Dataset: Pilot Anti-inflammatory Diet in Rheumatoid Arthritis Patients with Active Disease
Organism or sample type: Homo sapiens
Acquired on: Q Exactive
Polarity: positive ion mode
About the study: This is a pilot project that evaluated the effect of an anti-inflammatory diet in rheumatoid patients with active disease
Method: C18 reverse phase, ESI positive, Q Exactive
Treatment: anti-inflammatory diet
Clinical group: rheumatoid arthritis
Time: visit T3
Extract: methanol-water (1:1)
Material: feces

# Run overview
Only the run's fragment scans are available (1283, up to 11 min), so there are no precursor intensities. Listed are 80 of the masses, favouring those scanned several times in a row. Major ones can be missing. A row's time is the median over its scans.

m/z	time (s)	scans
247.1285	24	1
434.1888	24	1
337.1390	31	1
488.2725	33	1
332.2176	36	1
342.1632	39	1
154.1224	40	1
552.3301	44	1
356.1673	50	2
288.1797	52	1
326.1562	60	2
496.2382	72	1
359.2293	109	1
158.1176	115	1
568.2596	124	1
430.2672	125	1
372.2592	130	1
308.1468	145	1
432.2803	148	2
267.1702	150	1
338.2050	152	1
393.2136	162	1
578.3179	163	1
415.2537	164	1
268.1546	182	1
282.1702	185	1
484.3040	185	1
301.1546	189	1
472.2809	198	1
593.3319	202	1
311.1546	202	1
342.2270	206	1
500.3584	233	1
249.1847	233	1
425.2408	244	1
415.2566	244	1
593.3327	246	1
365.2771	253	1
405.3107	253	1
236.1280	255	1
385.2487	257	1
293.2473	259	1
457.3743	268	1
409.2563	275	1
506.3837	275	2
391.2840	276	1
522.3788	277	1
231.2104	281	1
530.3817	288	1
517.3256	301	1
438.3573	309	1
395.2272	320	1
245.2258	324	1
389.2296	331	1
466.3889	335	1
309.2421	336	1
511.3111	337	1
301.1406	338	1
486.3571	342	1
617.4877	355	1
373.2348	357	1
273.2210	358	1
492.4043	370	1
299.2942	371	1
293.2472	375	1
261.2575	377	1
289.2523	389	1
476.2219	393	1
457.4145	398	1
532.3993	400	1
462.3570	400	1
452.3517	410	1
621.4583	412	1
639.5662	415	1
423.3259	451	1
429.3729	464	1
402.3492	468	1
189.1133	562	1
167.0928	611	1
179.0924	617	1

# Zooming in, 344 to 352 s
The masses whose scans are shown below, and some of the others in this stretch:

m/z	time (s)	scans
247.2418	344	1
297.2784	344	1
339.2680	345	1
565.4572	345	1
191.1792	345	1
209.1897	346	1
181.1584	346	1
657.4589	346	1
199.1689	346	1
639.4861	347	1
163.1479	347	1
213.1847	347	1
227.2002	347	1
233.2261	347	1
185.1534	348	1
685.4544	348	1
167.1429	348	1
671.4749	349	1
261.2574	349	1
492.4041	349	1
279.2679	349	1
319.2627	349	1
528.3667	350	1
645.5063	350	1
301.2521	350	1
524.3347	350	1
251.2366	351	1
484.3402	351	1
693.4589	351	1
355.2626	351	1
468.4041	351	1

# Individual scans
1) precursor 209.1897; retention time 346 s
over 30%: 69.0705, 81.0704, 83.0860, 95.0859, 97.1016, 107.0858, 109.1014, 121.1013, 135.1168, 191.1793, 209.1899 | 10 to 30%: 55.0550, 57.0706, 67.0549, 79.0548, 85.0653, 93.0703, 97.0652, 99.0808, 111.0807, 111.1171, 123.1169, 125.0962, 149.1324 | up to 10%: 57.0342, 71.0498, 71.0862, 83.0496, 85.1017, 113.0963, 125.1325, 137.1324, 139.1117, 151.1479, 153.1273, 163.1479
Composition C14H25O+; not identified further. Confidence 1.00.
Annotated peaks:
  55.0550: C4H7+ (C10H18O lost)
  57.0342: C3H5O+ (C11H20 lost)
  57.0706: C4H9+ (C10H16O lost)
  67.0549: C5H7+ (C9H18O lost)
  69.0705: C5H9+ (C9H16O lost)
  71.0498: C4H7O+ (C10H18 lost)
  71.0862: C5H11+ (C9H14O lost)
  79.0548: C6H7+ (C8H18O lost)
  81.0704: C6H9+ (C8H16O lost)
  83.0496: C5H7O+ (C9H18 lost)
  83.0860: C6H11+ (C8H14O lost)
  85.0653: C5H9O+ (C9H16 lost)
  93.0703: C7H9+ (C7H16O lost)
  95.0859: C7H11+ (C7H14O lost)
  97.0652: C6H9O+ (C8H16 lost)
  97.1016: C7H13+ (C7H12O lost)
  99.0808: C6H11O+ (C8H14 lost)
  107.0858: C8H11+ (C6H14O lost)
  109.1014: C8H13+ (C6H12O lost)
  111.0807: C7H11O+ (C7H14 lost)
  111.1171: C8H15+ (C6H10O lost)
  113.0963: C7H13O+ (C7H12 lost)
  121.1013: C9H13+ (C5H12O lost)
  123.1169: C9H15+ (C5H10O lost)
  125.0962: C8H13O+ (C6H12 lost)
  125.1325: C9H17+ (C5H8O lost)
  135.1168: C10H15+ (C4H10O lost)
  137.1324: C10H17+ (C4H8O lost)
  139.1117: C9H15O+ (C5H10 lost)
  149.1324: C11H17+ (C3H8O lost)
  151.1479: C11H19+ (C3H6O lost)
  153.1273: C10H17O+ (C4H8 lost)
  163.1479: C12H19+ (C2H6O lost)
  191.1793: C14H23+ (H2O lost)
  209.1899: C14H25O+ precursor

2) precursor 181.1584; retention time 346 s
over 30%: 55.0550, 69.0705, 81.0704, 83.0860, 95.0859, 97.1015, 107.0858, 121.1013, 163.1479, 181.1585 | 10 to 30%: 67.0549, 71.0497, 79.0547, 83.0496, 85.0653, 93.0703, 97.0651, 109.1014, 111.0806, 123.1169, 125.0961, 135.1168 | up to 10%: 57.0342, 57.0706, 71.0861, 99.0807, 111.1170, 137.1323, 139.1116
Composition C12H21O+; not identified further. Confidence 1.00.
Annotated peaks:
  55.0550: C4H7+ (C8H14O lost)
  57.0342: C3H5O+ (C9H16 lost)
  57.0706: C4H9+ (C8H12O lost)
  67.0549: C5H7+ (C7H14O lost)
  69.0705: C5H9+ (C7H12O lost)
  71.0497: C4H7O+ (C8H14 lost)
  79.0547: C6H7+ (C6H14O lost)
  81.0704: C6H9+ (C6H12O lost)
  83.0496: C5H7O+ (C7H14 lost)
  83.0860: C6H11+ (C6H10O lost)
  85.0653: C5H9O+ (C7H12 lost)
  93.0703: C7H9+ (C5H12O lost)
  95.0859: C7H11+ (C5H10O lost)
  97.0651: C6H9O+ (C6H12 lost)
  97.1015: C7H13+ (C5H8O lost)
  99.0807: C6H11O+ (C6H10 lost)
  107.0858: C8H11+ (C4H10O lost)
  109.1014: C8H13+ (C4H8O lost)
  111.0806: C7H11O+ (C5H10 lost)
  111.1170: C8H15+ (C4H6O lost)
  121.1013: C9H13+ (C3H8O lost)
  123.1169: C9H15+ (C3H6O lost)
  125.0961: C8H13O+ (C4H8 lost)
  135.1168: C10H15+ (C2H6O lost)
  137.1323: C10H17+ (C2H4O lost)
  139.1116: C9H15O+ (C3H6 lost)
  163.1479: C12H19+ (H2O lost)
  181.1585: C12H21O+ precursor

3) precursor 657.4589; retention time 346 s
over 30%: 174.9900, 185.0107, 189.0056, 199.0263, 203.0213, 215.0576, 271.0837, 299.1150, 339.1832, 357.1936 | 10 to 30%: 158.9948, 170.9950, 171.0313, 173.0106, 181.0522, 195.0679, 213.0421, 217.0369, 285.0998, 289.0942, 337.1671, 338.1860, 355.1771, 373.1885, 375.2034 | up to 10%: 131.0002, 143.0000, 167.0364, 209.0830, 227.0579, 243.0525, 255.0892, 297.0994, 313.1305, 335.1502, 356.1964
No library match. Candidate ion formulas, none certain: C35H66N2O7P+, score 0.44.

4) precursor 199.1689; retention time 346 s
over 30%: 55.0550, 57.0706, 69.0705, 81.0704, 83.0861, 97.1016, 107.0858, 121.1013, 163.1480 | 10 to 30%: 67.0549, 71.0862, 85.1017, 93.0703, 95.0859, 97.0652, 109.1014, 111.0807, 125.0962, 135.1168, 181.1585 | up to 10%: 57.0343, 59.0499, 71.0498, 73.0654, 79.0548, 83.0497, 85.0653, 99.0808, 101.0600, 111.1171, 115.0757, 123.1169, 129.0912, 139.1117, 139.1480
Composition C12H23O2+; not identified further. Confidence 1.00.
Annotated peaks:
  55.0550: C4H7+ (C8H16O2 lost)
  57.0706: C4H9+ (C8H14O2 lost)
  59.0499: C3H7O+ (C9H16O lost)
  67.0549: C5H7+ (C7H16O2 lost)
  69.0705: C5H9+ (C7H14O2 lost)
  71.0498: C4H7O+ (C8H16O lost)
  71.0862: C5H11+ (C7H12O2 lost)
  79.0548: C6H7+
  81.0704: C6H9+ (C6H14O2 lost)
  83.0497: C5H7O+ (C7H16O lost)
  83.0861: C6H11+ (C6H12O2 lost)
  85.0653: C5H9O+ (C7H14O lost)
  85.1017: C6H13+ (C6H10O2 lost)
  93.0703: C7H9+
  95.0859: C7H11+ (C5H12O2 lost)
  97.0652: C6H9O+ (C6H14O lost)
  97.1016: C7H13+ (C5H10O2 lost)
  99.0808: C6H11O+ (C6H12O lost)
  107.0858: C8H11+
  109.1014: C8H13+ (C4H10O2 lost)
  111.0807: C7H11O+ (C5H12O lost)
  111.1171: C8H15+ (C4H8O2 lost)
  115.0757: C6H11O2+ (C6H12 lost)
  121.1013: C9H13+
  123.1169: C9H15+ (C3H8O2 lost)
  125.0962: C8H13O+ (C4H10O lost)
  135.1168: C10H15+
  139.1117: C9H15O+ (C3H8O lost)
  139.1480: C10H19+ (C2H4O2 lost)
  163.1480: C12H19+ (2 H2O lost)
  181.1585: C12H21O+ (H2O lost)

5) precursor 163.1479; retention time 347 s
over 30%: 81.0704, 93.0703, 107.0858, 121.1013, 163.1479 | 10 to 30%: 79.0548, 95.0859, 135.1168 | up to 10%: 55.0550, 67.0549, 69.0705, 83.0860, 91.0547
Composition C12H19+; not identified further. Possibly formed in the source. Confidence 1.00.
Annotated peaks:
  55.0550: C4H7+ (C8H12 lost)
  67.0549: C5H7+ (C7H12 lost)
  69.0705: C5H9+ (C7H10 lost)
  79.0548: C6H7+ (C6H12 lost)
  81.0704: C6H9+ (C6H10 lost)
  83.0860: C6H11+ (C6H8 lost)
  91.0547: C7H7+ (C5H12 lost)
  93.0703: C7H9+ (C5H10 lost)
  95.0859: C7H11+ (C5H8 lost)
  107.0858: C8H11+ (C4H8 lost)
  121.1013: C9H13+ (C3H6 lost)
  135.1168: C10H15+ (C2H4 lost)
  163.1479: C12H19+ precursor

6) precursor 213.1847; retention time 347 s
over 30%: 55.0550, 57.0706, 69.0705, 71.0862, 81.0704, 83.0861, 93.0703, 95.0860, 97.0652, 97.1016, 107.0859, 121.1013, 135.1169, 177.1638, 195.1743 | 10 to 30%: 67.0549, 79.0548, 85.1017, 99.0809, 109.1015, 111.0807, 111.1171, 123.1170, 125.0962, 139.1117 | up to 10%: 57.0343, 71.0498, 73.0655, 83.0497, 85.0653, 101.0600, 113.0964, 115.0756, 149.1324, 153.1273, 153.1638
Composition C13H25O2+; not identified further. Confidence 1.00.
Structure candidates, most likely first:
  0.04 13-Hydroxytridecanoic acid, O=C(O)CCCCCCCCCCCCO as [M+H-H2O]+
  0.04 delta-Tridecalactone, CCCCCCCCC1CCCC(=O)O1 as [M+H]+
  0.03 8-hydroxytridecanoic acid, CCCCCC(O)CCCCCCC(=O)O as [M+H-H2O]+
  0.89 other
Annotated peaks:
  55.0550: C4H7+ (C9H18O2 lost)
  57.0343: C3H5O+ (C10H20O lost)
  57.0706: C4H9+ (C9H16O2 lost)
  67.0549: C5H7+ (C8H18O2 lost)
  69.0705: C5H9+ (C8H16O2 lost)
  71.0498: C4H7O+ (C9H18O lost)
  71.0862: C5H11+ (C8H14O2 lost)
  73.0655: C4H9O+ (C9H16O lost)
  79.0548: C6H7+
  81.0704: C6H9+ (C7H16O2 lost)
  83.0497: C5H7O+ (C8H18O lost)
  83.0861: C6H11+ (C7H14O2 lost)
  85.0653: C5H9O+ (C8H16O lost)
  85.1017: C6H13+ (C7H12O2 lost)
  93.0703: C7H9+
  95.0860: C7H11+ (C6H14O2 lost)
  97.0652: C6H9O+ (C7H16O lost)
  97.1016: C7H13+ (C6H12O2 lost)
  99.0809: C6H11O+ (C7H14O lost)
  101.0600: C5H9O2+ (C8H16 lost)
  107.0859: C8H11+
  109.1015: C8H13+ (C5H12O2 lost)
  111.0807: C7H11O+ (C6H14O lost)
  111.1171: C8H15+ (C5H10O2 lost)
  113.0964: C7H13O+ (C6H12O lost)
  115.0756: C6H11O2+ (C7H14 lost)
  123.1170: C9H15+ (C4H10O2 lost)
  125.0962: C8H13O+ (C5H12O lost)
  135.1169: C10H15+
  139.1117: C9H15O+ (C4H10O lost)
  149.1324: C11H17+
  153.1273: C10H17O+ (C3H8O lost)
  153.1638: C11H21+ (C2H4O2 lost)
  177.1638: C13H21+ (2 H2O lost)
  195.1743: C13H23O+ (H2O lost)

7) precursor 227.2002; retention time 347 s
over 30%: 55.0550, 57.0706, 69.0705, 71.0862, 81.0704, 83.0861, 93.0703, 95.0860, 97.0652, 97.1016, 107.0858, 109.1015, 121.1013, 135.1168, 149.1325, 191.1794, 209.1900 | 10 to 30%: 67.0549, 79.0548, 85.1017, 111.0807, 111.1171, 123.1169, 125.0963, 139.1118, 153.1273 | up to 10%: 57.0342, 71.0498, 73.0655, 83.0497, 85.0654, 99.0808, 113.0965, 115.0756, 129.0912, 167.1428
Composition C14H27O2+; not identified further. Confidence 1.00.
Annotated peaks:
  55.0550: C4H7+ (C10H20O2 lost)
  57.0342: C3H5O+ (C11H22O lost)
  57.0706: C4H9+ (C10H18O2 lost)
  67.0549: C5H7+ (C9H20O2 lost)
  69.0705: C5H9+ (C9H18O2 lost)
  71.0498: C4H7O+ (C10H20O lost)
  71.0862: C5H11+ (C9H16O2 lost)
  73.0655: C4H9O+ (C10H18O lost)
  79.0548: C6H7+
  81.0704: C6H9+ (C8H18O2 lost)
  83.0497: C5H7O+ (C9H20O lost)
  83.0861: C6H11+ (C8H16O2 lost)
  85.0654: C5H9O+ (C9H18O lost)
  85.1017: C6H13+ (C8H14O2 lost)
  93.0703: C7H9+
  95.0860: C7H11+ (C7H16O2 lost)
  97.0652: C6H9O+ (C8H18O lost)
  97.1016: C7H13+ (C7H14O2 lost)
  99.0808: C6H11O+ (C8H16O lost)
  107.0858: C8H11+
  109.1015: C8H13+ (C6H14O2 lost)
  111.0807: C7H11O+ (C7H16O lost)
  111.1171: C8H15+ (C6H12O2 lost)
  113.0965: C7H13O+ (C7H14O lost)
  115.0756: C6H11O2+ (C8H16 lost)
  121.1013: C9H13+
  123.1169: C9H15+ (C5H12O2 lost)
  125.0963: C8H13O+ (C6H14O lost)
  129.0912: C7H13O2+ (C7H14 lost)
  139.1118: C9H15O+ (C5H12O lost)
  149.1325: C11H17+
  153.1273: C10H17O+ (C4H10O lost)
  167.1428: C11H19O+ (C3H8O lost)
  191.1794: C14H23+ (2 H2O lost)
  209.1900: C14H25O+ (H2O lost)

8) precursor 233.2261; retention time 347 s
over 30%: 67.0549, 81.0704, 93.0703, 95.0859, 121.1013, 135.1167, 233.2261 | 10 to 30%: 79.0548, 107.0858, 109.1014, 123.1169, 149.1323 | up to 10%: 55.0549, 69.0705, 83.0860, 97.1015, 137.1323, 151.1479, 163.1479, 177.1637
Composition C17H29+; not identified further. Confidence 1.00.
Annotated peaks:
  55.0549: C4H7+ (C13H22 lost)
  67.0549: C5H7+ (C12H22 lost)
  69.0705: C5H9+ (C12H20 lost)
  79.0548: C6H7+ (C11H22 lost)
  81.0704: C6H9+ (C11H20 lost)
  83.0860: C6H11+ (C11H18 lost)
  93.0703: C7H9+ (C10H20 lost)
  95.0859: C7H11+ (C10H18 lost)
  97.1015: C7H13+ (C10H16 lost)
  107.0858: C8H11+ (C9H18 lost)
  109.1014: C8H13+ (C9H16 lost)
  121.1013: C9H13+ (C8H16 lost)
  123.1169: C9H15+ (C8H14 lost)
  135.1167: C10H15+ (C7H14 lost)
  137.1323: C10H17+ (C7H12 lost)
  149.1323: C11H17+ (C6H12 lost)
  151.1479: C11H19+ (C6H10 lost)
  163.1479: C12H19+ (C5H10 lost)
  177.1637: C13H21+ (C4H8 lost)
  233.2261: C17H29+ precursor

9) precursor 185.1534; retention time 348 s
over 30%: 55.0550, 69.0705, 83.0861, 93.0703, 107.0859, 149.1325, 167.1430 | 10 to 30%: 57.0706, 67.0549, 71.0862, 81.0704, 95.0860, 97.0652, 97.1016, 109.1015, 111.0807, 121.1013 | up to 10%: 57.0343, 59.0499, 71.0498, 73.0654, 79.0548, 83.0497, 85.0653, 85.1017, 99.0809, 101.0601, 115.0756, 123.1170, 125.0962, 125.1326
Likely delta-Undecalactone, CCCCCCC1CCCC(=O)O1 or a close isomer (C11H20O2, [M+H]+). Confidence 0.80.
Structure candidates, most likely first:
  0.18 delta-Undecalactone, CCCCCCC1CCCC(=O)O1 as [M+H]+
  0.06 11-hydroxyundecanoic acid, O=C(O)CCCCCCCCCCO as [M+H-H2O]+
  0.04 CCCCCCC1(C)CCC(=O)O1 as [M+H]+
  0.72 other
Annotated peaks:
  55.0550: C4H7+ (C7H14O2 lost)
  57.0343: C3H5O+ (C8H16O lost)
  57.0706: C4H9+ (C7H12O2 lost)
  67.0549: C5H7+ (C6H14O2 lost)
  69.0705: C5H9+ (C6H12O2 lost)
  71.0498: C4H7O+ (C7H14O lost)
  71.0862: C5H11+ (C6H10O2 lost)
  79.0548: C6H7+
  81.0704: C6H9+ (C5H12O2 lost)
  83.0497: C5H7O+ (C6H14O lost)
  83.0861: C6H11+ (C5H10O2 lost)
  85.0653: C5H9O+ (C6H12O lost)
  85.1017: C6H13+ (C5H8O2 lost)
  93.0703: C7H9+
  95.0860: C7H11+ (C4H10O2 lost)
  97.0652: C6H9O+ (C5H12O lost)
  97.1016: C7H13+ (C4H8O2 lost)
  107.0859: C8H11+
  109.1015: C8H13+ (C3H8O2 lost)
  111.0807: C7H11O+ (C4H10O lost)
  115.0756: C6H11O2+ (C5H10 lost)
  121.1013: C9H13+
  123.1170: C9H15+ (C2H6O2 lost)
  125.0962: C8H13O+ (C3H8O lost)
  125.1326: C9H17+ (C2H4O2 lost)
  149.1325: C11H17+ (2 H2O lost)
  167.1430: C11H19O+ (H2O lost)

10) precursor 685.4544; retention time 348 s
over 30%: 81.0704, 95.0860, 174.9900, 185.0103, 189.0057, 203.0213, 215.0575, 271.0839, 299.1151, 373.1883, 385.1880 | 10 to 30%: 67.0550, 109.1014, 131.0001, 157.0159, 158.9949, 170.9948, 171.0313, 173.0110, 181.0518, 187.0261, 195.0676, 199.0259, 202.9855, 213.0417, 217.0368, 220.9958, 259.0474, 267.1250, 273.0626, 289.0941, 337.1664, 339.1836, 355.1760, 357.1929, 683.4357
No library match. Candidate ion formulas, none certain: C36H66N2O8P+, score 0.15. By mass alone: 109.1014 C8H13+, 95.0860 C7H11+, 81.0704 C6H9+.

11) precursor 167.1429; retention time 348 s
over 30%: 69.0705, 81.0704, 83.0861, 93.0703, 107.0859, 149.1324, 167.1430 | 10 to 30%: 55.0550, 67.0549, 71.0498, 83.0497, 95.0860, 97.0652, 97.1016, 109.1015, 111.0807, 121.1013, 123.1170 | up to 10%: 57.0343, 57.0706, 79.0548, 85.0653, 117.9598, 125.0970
Appears at about the same time as scan 9, and the two masses fit one molecule, C11H20O2, as [M+H]+ there and [M+H-H2O]+ here. That would make the ion C11H19O+.
Annotated peaks:
  55.0550: C4H7+ (C7H12O lost)
  57.0343: C3H5O+ (C8H14 lost)
  57.0706: C4H9+ (C7H10O lost)
  67.0549: C5H7+ (C6H12O lost)
  69.0705: C5H9+ (C6H10O lost)
  71.0498: C4H7O+ (C7H12 lost)
  79.0548: C6H7+ (C5H12O lost)
  81.0704: C6H9+ (C5H10O lost)
  83.0497: C5H7O+ (C6H12 lost)
  83.0861: C6H11+ (C5H8O lost)
  85.0653: C5H9O+ (C6H10 lost)
  93.0703: C7H9+ (C4H10O lost)
  95.0860: C7H11+ (C4H8O lost)
  97.0652: C6H9O+ (C5H10 lost)
  97.1016: C7H13+ (C4H6O lost)
  107.0859: C8H11+ (C3H8O lost)
  109.1015: C8H13+ (C3H6O lost)
  111.0807: C7H11O+ (C4H8 lost)
  121.1013: C9H13+ (C2H6O lost)
  123.1170: C9H15+ (C2H4O lost)
  125.0970: C8H13O+ (C3H6 lost)
  149.1324: C11H17+ (H2O lost)
  167.1430: C11H19O+ precursor

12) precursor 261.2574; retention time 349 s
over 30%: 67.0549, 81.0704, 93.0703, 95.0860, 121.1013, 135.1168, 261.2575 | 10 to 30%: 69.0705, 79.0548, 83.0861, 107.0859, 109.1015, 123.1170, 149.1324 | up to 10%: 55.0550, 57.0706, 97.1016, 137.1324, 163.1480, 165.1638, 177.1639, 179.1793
Composition C19H33+; not identified further. Confidence 1.00.
Annotated peaks:
  55.0550: C4H7+
  67.0549: C5H7+ (C14H26 lost)
  69.0705: C5H9+ (C14H24 lost)
  79.0548: C6H7+ (C13H26 lost)
  81.0704: C6H9+ (C13H24 lost)
  83.0861: C6H11+ (C13H22 lost)
  93.0703: C7H9+ (C12H24 lost)
  95.0860: C7H11+ (C12H22 lost)
  97.1016: C7H13+ (C12H20 lost)
  107.0859: C8H11+ (C11H22 lost)
  109.1015: C8H13+ (C11H20 lost)
  121.1013: C9H13+ (C10H20 lost)
  123.1170: C9H15+ (C10H18 lost)
  135.1168: C10H15+ (C9H18 lost)
  149.1324: C11H17+ (C8H16 lost)
  163.1480: C12H19+ (C7H14 lost)
  165.1638: C12H21+ (C7H12 lost)
  179.1793: C13H23+ (C6H10 lost)
  261.2575: C19H33+ precursor

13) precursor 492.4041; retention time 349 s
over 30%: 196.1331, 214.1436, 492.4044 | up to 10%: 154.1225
Tentative composition C30H54NO4+. Confidence 0.85.
Annotated peaks:
  154.1225: C9H16NO+
  196.1331: C11H18NO2+
  214.1436: C11H20NO3+
  492.4044: C30H54NO4+ precursor

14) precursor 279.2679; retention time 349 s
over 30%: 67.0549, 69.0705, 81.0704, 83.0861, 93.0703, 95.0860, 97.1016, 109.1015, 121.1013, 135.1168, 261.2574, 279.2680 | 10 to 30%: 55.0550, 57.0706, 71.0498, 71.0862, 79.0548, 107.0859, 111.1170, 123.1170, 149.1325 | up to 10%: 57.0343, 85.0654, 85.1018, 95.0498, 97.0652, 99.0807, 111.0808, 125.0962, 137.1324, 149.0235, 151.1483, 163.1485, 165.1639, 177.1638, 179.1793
Composition C19H35O+; not identified further. Confidence 1.00.
Annotated peaks:
  55.0550: C4H7+
  57.0343: C3H5O+
  57.0706: C4H9+
  67.0549: C5H7+
  69.0705: C5H9+
  71.0498: C4H7O+
  71.0862: C5H11+
  79.0548: C6H7+
  81.0704: C6H9+ (C13H26O lost)
  83.0861: C6H11+ (C13H24O lost)
  85.0654: C5H9O+ (C14H26 lost)
  85.1018: C6H13+ (C13H22O lost)
  93.0703: C7H9+ (C12H26O lost)
  95.0498: C6H7O+ (C13H28 lost)
  95.0860: C7H11+ (C12H24O lost)
  97.0652: C6H9O+ (C13H26 lost)
  97.1016: C7H13+ (C12H22O lost)
  107.0859: C8H11+ (C11H24O lost)
  109.1015: C8H13+ (C11H22O lost)
  111.0808: C7H11O+ (C12H24 lost)
  111.1170: C8H15+ (C11H20O lost)
  121.1013: C9H13+ (C10H22O lost)
  123.1170: C9H15+ (C10H20O lost)
  135.1168: C10H15+ (C9H20O lost)
  137.1324: C10H17+ (C9H18O lost)
  149.1325: C11H17+ (C8H18O lost)
  151.1483: C11H19+ (C8H16O lost)
  163.1485: C12H19+ (C7H16O lost)
  165.1639: C12H21+ (C7H14O lost)
  179.1793: C13H23+ (C6H12O lost)
  261.2574: C19H33+ (H2O lost)
  279.2680: C19H35O+ precursor

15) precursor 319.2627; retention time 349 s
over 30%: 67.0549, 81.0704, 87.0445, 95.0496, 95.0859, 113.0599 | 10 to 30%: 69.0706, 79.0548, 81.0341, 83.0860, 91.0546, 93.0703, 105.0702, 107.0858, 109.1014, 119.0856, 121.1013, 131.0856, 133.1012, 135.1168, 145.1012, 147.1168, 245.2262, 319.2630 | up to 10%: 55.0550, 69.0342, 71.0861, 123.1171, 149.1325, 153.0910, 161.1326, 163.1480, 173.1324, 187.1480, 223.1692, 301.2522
Composition C21H35O2+; not identified further. Confidence 1.00.
Annotated peaks:
  55.0550: C4H7+
  67.0549: C5H7+
  69.0342: C4H5O+
  69.0706: C5H9+
  71.0861: C5H11+
  79.0548: C6H7+
  81.0341: C5H5O+
  81.0704: C6H9+
  83.0860: C6H11+
  87.0445: C4H7O2+
  91.0546: C7H7+
  93.0703: C7H9+
  95.0496: C6H7O+
  95.0859: C7H11+
  105.0702: C8H9+
  107.0858: C8H11+
  109.1014: C8H13+
  113.0599: C6H9O2+
  119.0856: C9H11+
  121.1013: C9H13+ (C12H22O2 lost)
  123.1171: C9H15+ (C12H20O2 lost)
  131.0856: C10H11+ (C11H24O2 lost)
  133.1012: C10H13+ (C11H22O2 lost)
  135.1168: C10H15+ (C11H20O2 lost)
  145.1012: C11H13+ (C10H22O2 lost)
  147.1168: C11H15+ (C10H20O2 lost)
  149.1325: C11H17+ (C10H18O2 lost)
  153.0910: C9H13O2+ (C12H22 lost)
  161.1326: C12H17+ (C9H18O2 lost)
  163.1480: C12H19+ (C9H16O2 lost)
  173.1324: C13H17+ (C8H18O2 lost)
  187.1480: C14H19+ (C7H16O2 lost)
  223.1692: C14H23O2+ (C7H12 lost)
  245.2262: C18H29+ (C3H6O2 lost)
  301.2522: C21H33O+ (H2O lost)
  319.2630: C21H35O2+ precursor

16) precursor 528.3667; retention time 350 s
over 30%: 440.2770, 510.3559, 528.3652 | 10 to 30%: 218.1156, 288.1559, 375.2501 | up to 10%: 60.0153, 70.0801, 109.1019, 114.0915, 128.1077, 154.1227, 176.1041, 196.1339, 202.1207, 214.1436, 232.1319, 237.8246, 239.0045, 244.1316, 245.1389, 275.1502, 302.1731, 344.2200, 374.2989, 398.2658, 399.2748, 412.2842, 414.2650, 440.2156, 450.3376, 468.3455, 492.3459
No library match. Candidate ion formulas, none certain: C30H51NNaO5+, score 0.12. Mass differences fit H2O to 510.3559, C2H4O2 to 468.3455. By mass alone: 154.1227 C9H16NO+, 128.1077 C7H14NO+.

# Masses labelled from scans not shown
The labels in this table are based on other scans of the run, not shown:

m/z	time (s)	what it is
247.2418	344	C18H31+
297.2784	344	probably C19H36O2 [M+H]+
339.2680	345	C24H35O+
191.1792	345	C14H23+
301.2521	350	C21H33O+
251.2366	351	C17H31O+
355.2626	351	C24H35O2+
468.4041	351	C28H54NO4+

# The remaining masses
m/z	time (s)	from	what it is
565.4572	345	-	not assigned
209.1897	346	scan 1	C14H25O+
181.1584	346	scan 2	C12H21O+
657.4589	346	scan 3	not assigned
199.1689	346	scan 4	C12H23O2+
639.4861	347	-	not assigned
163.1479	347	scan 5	C12H19+
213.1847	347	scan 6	C13H25O2+
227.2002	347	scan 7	C14H27O2+
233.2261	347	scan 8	C17H29+
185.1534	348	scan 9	likely delta-Undecalactone or an isomer, C11H20O2 [M+H]+
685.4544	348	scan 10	not assigned
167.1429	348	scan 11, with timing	probably [M+H-H2O]+ of the molecule that gives 185.1534 (likely delta-Undecalactone or an isomer)
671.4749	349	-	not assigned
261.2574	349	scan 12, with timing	probably [M+H-2H2O]+ of the molecule that gives 297.2784 (C19H36O2)
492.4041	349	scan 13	tentatively C30H54NO4+
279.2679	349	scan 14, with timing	probably [M+H-H2O]+ of the molecule that gives 297.2784 (C19H36O2)
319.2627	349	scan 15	C21H35O2+
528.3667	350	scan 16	not assigned
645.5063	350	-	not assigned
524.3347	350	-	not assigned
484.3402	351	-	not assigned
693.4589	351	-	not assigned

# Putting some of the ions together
- At 344 s, 3 masses probably come from one molecule, C19H36O2: 297.2784 [M+H]+, 279.2679 [M+H-H2O]+ and 261.2574 [M+H-2H2O]+.
- At 348 s, 2 masses probably come from one molecule, likely delta-Undecalactone or an isomer (C11H20O2): 185.1534 [M+H]+ and 167.1429 [M+H-H2O]+.